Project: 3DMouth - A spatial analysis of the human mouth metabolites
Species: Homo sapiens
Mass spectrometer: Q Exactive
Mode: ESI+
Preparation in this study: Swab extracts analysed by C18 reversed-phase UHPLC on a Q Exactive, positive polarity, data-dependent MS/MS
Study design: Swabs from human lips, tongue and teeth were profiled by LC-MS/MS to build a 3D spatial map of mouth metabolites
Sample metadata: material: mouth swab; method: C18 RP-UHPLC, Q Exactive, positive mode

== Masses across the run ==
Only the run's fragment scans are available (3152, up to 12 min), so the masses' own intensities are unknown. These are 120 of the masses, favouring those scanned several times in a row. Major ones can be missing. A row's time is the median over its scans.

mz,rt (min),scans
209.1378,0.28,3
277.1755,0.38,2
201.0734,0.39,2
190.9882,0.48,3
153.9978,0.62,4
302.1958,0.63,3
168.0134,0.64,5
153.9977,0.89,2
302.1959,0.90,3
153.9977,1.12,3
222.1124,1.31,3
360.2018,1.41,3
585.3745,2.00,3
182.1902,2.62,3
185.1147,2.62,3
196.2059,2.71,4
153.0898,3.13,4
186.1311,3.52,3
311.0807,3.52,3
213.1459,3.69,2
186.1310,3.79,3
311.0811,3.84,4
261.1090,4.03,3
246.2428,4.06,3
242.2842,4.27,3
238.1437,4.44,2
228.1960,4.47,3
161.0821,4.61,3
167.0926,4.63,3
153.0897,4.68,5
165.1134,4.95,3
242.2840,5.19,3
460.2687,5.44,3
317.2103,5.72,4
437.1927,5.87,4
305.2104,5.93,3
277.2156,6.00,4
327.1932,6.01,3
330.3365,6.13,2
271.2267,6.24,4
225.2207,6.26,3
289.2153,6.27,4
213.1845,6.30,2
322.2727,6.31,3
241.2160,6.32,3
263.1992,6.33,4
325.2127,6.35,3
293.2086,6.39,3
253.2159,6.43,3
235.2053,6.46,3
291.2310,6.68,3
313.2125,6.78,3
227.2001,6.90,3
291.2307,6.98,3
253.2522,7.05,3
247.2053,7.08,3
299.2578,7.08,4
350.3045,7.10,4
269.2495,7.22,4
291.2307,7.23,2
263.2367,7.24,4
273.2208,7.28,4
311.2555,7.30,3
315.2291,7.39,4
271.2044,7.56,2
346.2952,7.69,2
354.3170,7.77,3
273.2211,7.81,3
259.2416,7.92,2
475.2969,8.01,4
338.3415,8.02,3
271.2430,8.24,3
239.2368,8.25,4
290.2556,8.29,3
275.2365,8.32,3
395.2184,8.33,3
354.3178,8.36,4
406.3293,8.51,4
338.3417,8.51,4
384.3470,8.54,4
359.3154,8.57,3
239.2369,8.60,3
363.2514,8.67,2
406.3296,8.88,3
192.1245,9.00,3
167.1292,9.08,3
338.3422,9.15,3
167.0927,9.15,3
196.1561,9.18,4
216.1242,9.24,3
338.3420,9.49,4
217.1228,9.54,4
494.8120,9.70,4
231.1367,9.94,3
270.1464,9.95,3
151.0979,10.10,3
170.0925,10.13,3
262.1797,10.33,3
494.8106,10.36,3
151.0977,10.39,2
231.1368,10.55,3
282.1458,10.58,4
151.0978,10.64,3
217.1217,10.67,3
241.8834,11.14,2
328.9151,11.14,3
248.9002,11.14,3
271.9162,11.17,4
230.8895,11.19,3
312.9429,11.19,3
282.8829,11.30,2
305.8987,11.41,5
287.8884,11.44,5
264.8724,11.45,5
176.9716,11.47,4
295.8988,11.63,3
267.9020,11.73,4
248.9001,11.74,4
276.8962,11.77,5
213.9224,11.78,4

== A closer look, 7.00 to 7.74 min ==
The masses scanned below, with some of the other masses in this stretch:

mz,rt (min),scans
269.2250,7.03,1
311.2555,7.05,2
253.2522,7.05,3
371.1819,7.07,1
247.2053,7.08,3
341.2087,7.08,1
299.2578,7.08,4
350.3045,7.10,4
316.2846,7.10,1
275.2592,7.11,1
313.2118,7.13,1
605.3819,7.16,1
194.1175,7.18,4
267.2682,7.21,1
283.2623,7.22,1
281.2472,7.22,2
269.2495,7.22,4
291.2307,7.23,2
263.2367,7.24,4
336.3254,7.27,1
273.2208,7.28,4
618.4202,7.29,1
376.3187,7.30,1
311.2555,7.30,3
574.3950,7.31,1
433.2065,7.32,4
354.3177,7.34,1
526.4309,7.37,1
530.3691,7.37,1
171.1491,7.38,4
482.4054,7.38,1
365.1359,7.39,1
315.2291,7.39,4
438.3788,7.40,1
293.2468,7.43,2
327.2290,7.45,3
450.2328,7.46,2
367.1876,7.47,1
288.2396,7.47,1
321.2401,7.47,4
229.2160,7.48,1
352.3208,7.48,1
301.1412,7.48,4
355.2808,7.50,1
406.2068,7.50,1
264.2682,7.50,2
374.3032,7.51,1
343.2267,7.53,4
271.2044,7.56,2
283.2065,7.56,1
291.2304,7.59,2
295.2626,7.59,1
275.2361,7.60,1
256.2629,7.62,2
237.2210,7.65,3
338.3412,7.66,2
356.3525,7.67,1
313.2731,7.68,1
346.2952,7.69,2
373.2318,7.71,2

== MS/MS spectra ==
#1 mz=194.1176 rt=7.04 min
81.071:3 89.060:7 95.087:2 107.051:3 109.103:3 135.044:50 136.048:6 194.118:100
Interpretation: The ion is C11H16NO2+. A better scan would help confirm this.
Peak assignments: 95.087: C7H11+ (C4H5NO2 lost); 135.044: C8H7O2+ (C3H9N lost); 194.118: C11H16NO2+ precursor

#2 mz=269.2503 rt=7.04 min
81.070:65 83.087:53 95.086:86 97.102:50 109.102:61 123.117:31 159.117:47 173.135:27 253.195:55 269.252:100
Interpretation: No formula scored well. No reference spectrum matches.

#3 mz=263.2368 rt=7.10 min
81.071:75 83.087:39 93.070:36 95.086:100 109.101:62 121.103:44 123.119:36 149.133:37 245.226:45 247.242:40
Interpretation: Precursor loses H2O to 245.226. Fragments with one fitting formula: 149.133 C11H17+, 109.101 C8H13+, 95.086 C7H11+, 93.070 C7H9+. No formula scored well. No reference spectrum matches.

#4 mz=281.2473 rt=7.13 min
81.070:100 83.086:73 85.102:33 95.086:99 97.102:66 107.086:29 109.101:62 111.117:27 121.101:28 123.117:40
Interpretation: The ion is C18H33O2+. Likely class: Fatty Acyls.
Peak assignments: 81.070: C6H9+; 83.086: C6H11+; 85.102: C6H13+; 95.086: C7H11+; 97.102: C7H13+; 107.086: C8H11+; 109.101: C8H13+; 111.117: C8H15+; 121.101: C9H13+; 123.117: C9H15+

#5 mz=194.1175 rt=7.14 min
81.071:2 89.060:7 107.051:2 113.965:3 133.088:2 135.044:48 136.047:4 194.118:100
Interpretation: The ion is C11H16NO2+.
Peak assignments: 135.044: C8H7O2+ (C3H9N lost); 194.118: C11H16NO2+ precursor

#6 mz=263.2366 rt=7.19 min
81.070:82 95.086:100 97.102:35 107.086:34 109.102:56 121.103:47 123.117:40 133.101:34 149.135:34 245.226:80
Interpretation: Precursor loses H2O to 245.226. Ranked ion formulas (unconfirmed): C18H31O+ 0.90. If C18H31O+: peaks explained: 245.226 C18H29+, 133.101 C10H13+, 123.117 C9H15+, 109.102 C8H13+, 107.086 C8H11+, 97.102 C7H13+, 95.086 C7H11+, 81.070 C6H9+. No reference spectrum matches.

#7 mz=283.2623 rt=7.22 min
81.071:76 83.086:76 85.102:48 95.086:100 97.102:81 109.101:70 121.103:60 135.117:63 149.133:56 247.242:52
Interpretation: Likely formula C18H34O2 ([M+H]+, ion C18H35O2+). Likely class: Fatty Acyls.
Peak assignments: 81.071: C6H9+; 83.086: C6H11+; 85.102: C6H13+; 95.086: C7H11+; 97.102: C7H13+; 109.101: C8H13+; 135.117: C10H15+; 149.133: C11H17+; 247.242: C18H31+ (2 H2O lost)

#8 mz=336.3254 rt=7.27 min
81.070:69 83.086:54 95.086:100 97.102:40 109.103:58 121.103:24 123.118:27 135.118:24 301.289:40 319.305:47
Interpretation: Best ion formula, uncertain: C22H42NO+. A better scan would help confirm this.
Peak assignments: 81.070: C6H9+; 83.086: C6H11+; 95.086: C7H11+; 97.102: C7H13+

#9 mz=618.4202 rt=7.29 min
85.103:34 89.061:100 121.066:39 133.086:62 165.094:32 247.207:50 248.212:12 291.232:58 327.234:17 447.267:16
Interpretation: Likely formula C32H56O10 ([M+NH4]+, ion C32H60NO10+). A better scan would help confirm this.
Peak assignments: 121.066: C8H9O+; 133.086: C6H13O3+; 247.207: C17H27O+; 291.232: C19H31O2+; 327.234: C22H31O2+

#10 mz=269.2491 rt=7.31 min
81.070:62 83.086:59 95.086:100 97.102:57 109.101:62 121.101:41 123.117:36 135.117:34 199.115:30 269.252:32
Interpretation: Fragments with one fitting formula: 123.117 C9H15+, 109.101 C8H13+, 97.102 C7H13+, 95.086 C7H11+, 83.086 C6H11+, 81.070 C6H9+. No formula scored well. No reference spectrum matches.

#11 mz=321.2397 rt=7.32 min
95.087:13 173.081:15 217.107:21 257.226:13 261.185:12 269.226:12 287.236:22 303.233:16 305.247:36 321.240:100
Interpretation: Best ion formula, uncertain: C18H34NaO3+. A better scan would help confirm this.

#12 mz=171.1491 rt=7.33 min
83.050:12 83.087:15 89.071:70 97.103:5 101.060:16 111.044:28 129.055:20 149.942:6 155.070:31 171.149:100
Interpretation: Likely formula C9H18N2O ([M+H]+, ion C9H19N2O+).

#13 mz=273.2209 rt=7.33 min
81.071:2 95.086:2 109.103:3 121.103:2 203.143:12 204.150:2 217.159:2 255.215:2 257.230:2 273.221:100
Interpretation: The ion is C19H29O+. A better scan would help confirm this.

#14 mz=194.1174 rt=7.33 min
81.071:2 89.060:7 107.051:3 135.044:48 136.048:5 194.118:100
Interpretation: The ion is C11H16NO2+.
Peak assignments: 81.071: C6H9+; 135.044: C8H7O2+ (C3H9N lost); 194.118: C11H16NO2+ precursor

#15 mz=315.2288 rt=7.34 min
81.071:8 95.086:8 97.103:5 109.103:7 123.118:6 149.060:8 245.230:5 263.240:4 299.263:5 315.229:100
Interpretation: The ion is C19H32NaO2+. Another ion of the same compound would help confirm this.

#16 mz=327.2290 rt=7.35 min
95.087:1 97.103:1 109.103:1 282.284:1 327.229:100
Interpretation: Best ion formula, uncertain: C20H32NaO2+. Another ion of the same compound would help confirm this.

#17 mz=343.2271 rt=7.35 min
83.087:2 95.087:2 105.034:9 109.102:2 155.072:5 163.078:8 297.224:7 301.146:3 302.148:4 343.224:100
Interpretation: Precursor loses CH2O2 to 297.224. Fragments with one fitting formula: 109.102 C8H13+. No formula scored well. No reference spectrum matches.

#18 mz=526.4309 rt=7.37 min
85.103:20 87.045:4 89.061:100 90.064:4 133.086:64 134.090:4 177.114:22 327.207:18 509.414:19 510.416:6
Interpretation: The ion is C27H60NO8+. A better scan would help confirm this.

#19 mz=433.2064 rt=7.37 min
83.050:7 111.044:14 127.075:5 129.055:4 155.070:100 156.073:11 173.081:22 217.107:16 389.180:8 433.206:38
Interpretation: Tentatively 1,4,7,14,17,20-hexaoxacyclohexacosane-8,13,21,26-tetrone, O=C1CCCCC(=O)OCCOCCOC(=O)CCCCC(=O)OCCOCCO1 (C20H32O10, [M+H]+). Likely class: Carboxylic acids and derivatives.
Peak assignments: 83.050: C5H7O+; 111.044: C6H7O2+; 127.075: C7H11O2+; 129.055: C6H9O3+; 155.070: C8H11O3+; 173.081: C8H13O4+; 433.206: C20H33O10+ precursor
Candidates for C20H32O10 [M+H]+, with the chance of each: 67% 1,4,7,14,17,20-hexaoxacyclohexacosane-8,13,21,26-tetrone, O=C1CCCCC(=O)OCCOCCOC(=O)CCCCC(=O)OCCOCCO1; 33% something else

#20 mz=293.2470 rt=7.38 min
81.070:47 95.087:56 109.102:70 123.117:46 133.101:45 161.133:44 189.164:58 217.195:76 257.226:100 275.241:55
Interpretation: Precursor loses 2 H2O to 257.226. Fragments with one fitting formula: 161.133 C12H17+, 133.101 C10H13+, 123.117 C9H15+, 109.102 C8H13+, 81.070 C6H9+. No formula scored well. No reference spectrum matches.

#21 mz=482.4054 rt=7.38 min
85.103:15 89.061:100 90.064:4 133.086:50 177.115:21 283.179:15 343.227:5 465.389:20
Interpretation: The ion is C25H56NO7+. A better scan would help confirm this.

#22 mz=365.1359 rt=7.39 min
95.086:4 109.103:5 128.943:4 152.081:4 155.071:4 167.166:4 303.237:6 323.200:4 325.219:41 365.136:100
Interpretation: Fragments with one fitting formula: 155.071 C8H11O3+, 95.086 C7H11+. No formula scored well. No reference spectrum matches.

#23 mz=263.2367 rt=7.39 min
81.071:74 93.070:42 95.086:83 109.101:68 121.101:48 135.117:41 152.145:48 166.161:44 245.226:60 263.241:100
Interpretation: Precursor loses H2O to 245.226. Fragments with one fitting formula: 135.117 C10H15+, 121.101 C9H13+, 109.101 C8H13+, 95.086 C7H11+, 93.070 C7H9+, 81.071 C6H9+. No formula scored well. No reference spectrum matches.

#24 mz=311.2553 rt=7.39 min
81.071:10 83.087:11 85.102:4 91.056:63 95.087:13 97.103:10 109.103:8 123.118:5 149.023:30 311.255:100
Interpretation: No formula scored well. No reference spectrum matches.

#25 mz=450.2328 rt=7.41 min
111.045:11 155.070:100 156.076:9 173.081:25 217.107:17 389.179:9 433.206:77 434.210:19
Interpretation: Likely 1,4,7,14,17,20-hexaoxacyclohexacosane-8,13,21,26-tetrone, O=C1CCCCC(=O)OCCOCCOC(=O)CCCCC(=O)OCCOCCO1 (C20H32O10, [M+NH4]+). Likely class: Carboxylic acids and derivatives.
Peak assignments: 111.045: C6H7O2+; 155.070: C8H11O3+; 173.081: C8H13O4+; 217.107: C10H17O5+
Candidates for C20H32O10 [M+NH4]+, with the chance of each: 74% 1,4,7,14,17,20-hexaoxacyclohexacosane-8,13,21,26-tetrone, O=C1CCCCC(=O)OCCOCCOC(=O)CCCCC(=O)OCCOCCO1; 26% something else

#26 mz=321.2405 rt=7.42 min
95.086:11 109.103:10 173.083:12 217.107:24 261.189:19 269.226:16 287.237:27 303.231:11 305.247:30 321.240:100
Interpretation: Best ion formula, uncertain: C18H34NaO3+. A better scan would help confirm this.

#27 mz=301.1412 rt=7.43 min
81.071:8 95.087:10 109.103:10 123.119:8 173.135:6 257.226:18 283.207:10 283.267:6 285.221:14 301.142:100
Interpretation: Best ion formula, uncertain: C16H22NaO4+. Another ion of the same compound would help confirm this.

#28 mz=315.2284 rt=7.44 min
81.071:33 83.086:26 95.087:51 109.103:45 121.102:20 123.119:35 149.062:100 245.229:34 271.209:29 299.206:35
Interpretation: Fragments with one fitting formula: 83.086 C6H11+. No formula scored well. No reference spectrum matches.

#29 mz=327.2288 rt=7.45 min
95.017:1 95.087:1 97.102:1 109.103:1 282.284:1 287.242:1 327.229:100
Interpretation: Best ion formula, uncertain: C20H32NaO2+. A better scan would help confirm this.

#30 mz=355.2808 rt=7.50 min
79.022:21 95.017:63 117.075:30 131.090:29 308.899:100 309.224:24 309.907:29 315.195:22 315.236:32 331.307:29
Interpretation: No formula scored well. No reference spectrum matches.

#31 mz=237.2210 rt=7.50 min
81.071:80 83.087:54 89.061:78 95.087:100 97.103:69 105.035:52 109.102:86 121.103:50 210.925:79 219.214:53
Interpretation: Fragments with one fitting formula: 109.102 C8H13+. No formula scored well. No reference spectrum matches.

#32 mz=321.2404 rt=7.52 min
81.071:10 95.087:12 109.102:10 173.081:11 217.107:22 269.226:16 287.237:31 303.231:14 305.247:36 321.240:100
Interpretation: Best ion formula, uncertain: C18H34NaO3+. A better scan would help confirm this.

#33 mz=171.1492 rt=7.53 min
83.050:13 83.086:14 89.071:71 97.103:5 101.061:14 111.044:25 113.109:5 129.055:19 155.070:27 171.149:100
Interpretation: Likely formula C9H18N2O ([M+H]+, ion C9H19N2O+).
Peak assignments: 83.050: C5H7O+ (C4H12N2 lost); 83.086: C6H11+ (C3H8N2O lost); 89.071: C3H9N2O+ (C6H10 lost); 171.149: C9H19N2O+ precursor

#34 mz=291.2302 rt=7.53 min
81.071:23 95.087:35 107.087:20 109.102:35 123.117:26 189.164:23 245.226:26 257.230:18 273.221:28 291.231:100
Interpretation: Precursor loses H2O to 273.221, CH2O2 to 245.226. Fragments with one fitting formula: 123.117 C9H15+, 109.102 C8H13+. No formula scored well. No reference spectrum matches.

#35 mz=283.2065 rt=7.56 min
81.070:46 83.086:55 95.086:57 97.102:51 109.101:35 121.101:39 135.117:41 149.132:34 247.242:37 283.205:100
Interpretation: Fragments with one fitting formula: 149.132 C11H17+, 135.117 C10H15+, 121.101 C9H13+, 109.101 C8H13+, 97.102 C7H13+, 95.086 C7H11+, 83.086 C6H11+, 81.070 C6H9+. Ranked ion formulas (unconfirmed): C20H27O+ 0.38. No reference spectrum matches.

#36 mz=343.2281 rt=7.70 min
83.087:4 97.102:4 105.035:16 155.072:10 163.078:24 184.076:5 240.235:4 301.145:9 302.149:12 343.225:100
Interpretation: No formula scored well. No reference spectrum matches.

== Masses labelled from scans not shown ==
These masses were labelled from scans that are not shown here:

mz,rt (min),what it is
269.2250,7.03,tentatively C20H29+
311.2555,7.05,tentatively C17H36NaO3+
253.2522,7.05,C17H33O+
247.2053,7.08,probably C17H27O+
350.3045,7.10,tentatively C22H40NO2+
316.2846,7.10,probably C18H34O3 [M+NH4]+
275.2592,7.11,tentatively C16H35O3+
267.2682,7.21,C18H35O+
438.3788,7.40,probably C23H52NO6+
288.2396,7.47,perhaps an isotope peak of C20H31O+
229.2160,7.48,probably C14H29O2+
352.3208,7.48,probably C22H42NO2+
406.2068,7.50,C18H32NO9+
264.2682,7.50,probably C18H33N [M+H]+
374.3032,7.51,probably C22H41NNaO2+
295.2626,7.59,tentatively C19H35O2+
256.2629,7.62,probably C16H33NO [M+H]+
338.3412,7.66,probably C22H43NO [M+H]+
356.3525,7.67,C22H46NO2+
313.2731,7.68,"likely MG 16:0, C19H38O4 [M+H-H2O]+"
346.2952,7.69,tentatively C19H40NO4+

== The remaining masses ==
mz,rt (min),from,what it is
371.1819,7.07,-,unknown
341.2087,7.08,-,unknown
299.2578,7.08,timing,probably [M+H]+ of the molecule that gives 316.2846 (C18H34O3)
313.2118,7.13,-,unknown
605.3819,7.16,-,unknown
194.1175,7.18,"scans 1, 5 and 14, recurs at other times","probably C11H16NO2+ (perhaps background, or a peak's tail)"
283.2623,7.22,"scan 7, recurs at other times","probably C18H34O2 [M+H]+ (perhaps background, or a peak's tail)"
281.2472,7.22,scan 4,C18H33O2+
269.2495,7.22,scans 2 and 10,unknown
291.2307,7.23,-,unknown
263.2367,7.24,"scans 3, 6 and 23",unknown
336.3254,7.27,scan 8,tentatively C22H42NO+
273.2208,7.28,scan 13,probably C19H29O+
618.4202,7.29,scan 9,probably C32H56O10 [M+NH4]+
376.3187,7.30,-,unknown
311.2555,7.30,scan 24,unknown
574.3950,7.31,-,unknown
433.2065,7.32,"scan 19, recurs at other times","tentatively 1,4,7,14,17,20-hexaoxacyclohexacosane-8,13,21,26-tetrone, C20H32O10 [M+H]+, usually a lab contaminant (perhaps background, or a peak's tail)"
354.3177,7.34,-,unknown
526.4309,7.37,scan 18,probably C27H60NO8+
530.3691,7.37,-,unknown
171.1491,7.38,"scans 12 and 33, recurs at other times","probably C9H18N2O [M+H]+ (perhaps background, or a peak's tail)"
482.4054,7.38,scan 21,probably C25H56NO7+
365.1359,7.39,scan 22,unknown
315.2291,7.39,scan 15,probably C19H32NaO2+
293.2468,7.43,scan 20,unknown
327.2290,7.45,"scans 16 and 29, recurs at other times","tentatively C20H32NaO2+ (perhaps background, or a peak's tail)"
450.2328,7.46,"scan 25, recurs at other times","likely 1,4,7,14,17,20-hexaoxacyclohexacosane-8,13,21,26-tetrone, C20H32O10 [M+NH4]+, usually a lab contaminant (perhaps background, or a peak's tail)"
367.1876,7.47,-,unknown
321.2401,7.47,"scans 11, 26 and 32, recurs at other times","tentatively C18H34NaO3+ (perhaps background, or a peak's tail)"
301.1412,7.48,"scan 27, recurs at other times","tentatively C16H22NaO4+ (perhaps background, or a peak's tail)"
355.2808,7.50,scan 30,unknown
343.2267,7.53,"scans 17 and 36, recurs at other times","unknown (perhaps background, or a peak's tail)"
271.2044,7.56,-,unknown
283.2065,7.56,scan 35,unknown
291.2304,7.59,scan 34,unknown
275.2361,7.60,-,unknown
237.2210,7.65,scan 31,unknown
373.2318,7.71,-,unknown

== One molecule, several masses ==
- At 7.10 min, 2 masses probably come from one molecule, C18H34O3: 316.2846 [M+NH4]+ and 299.2578 [M+H]+.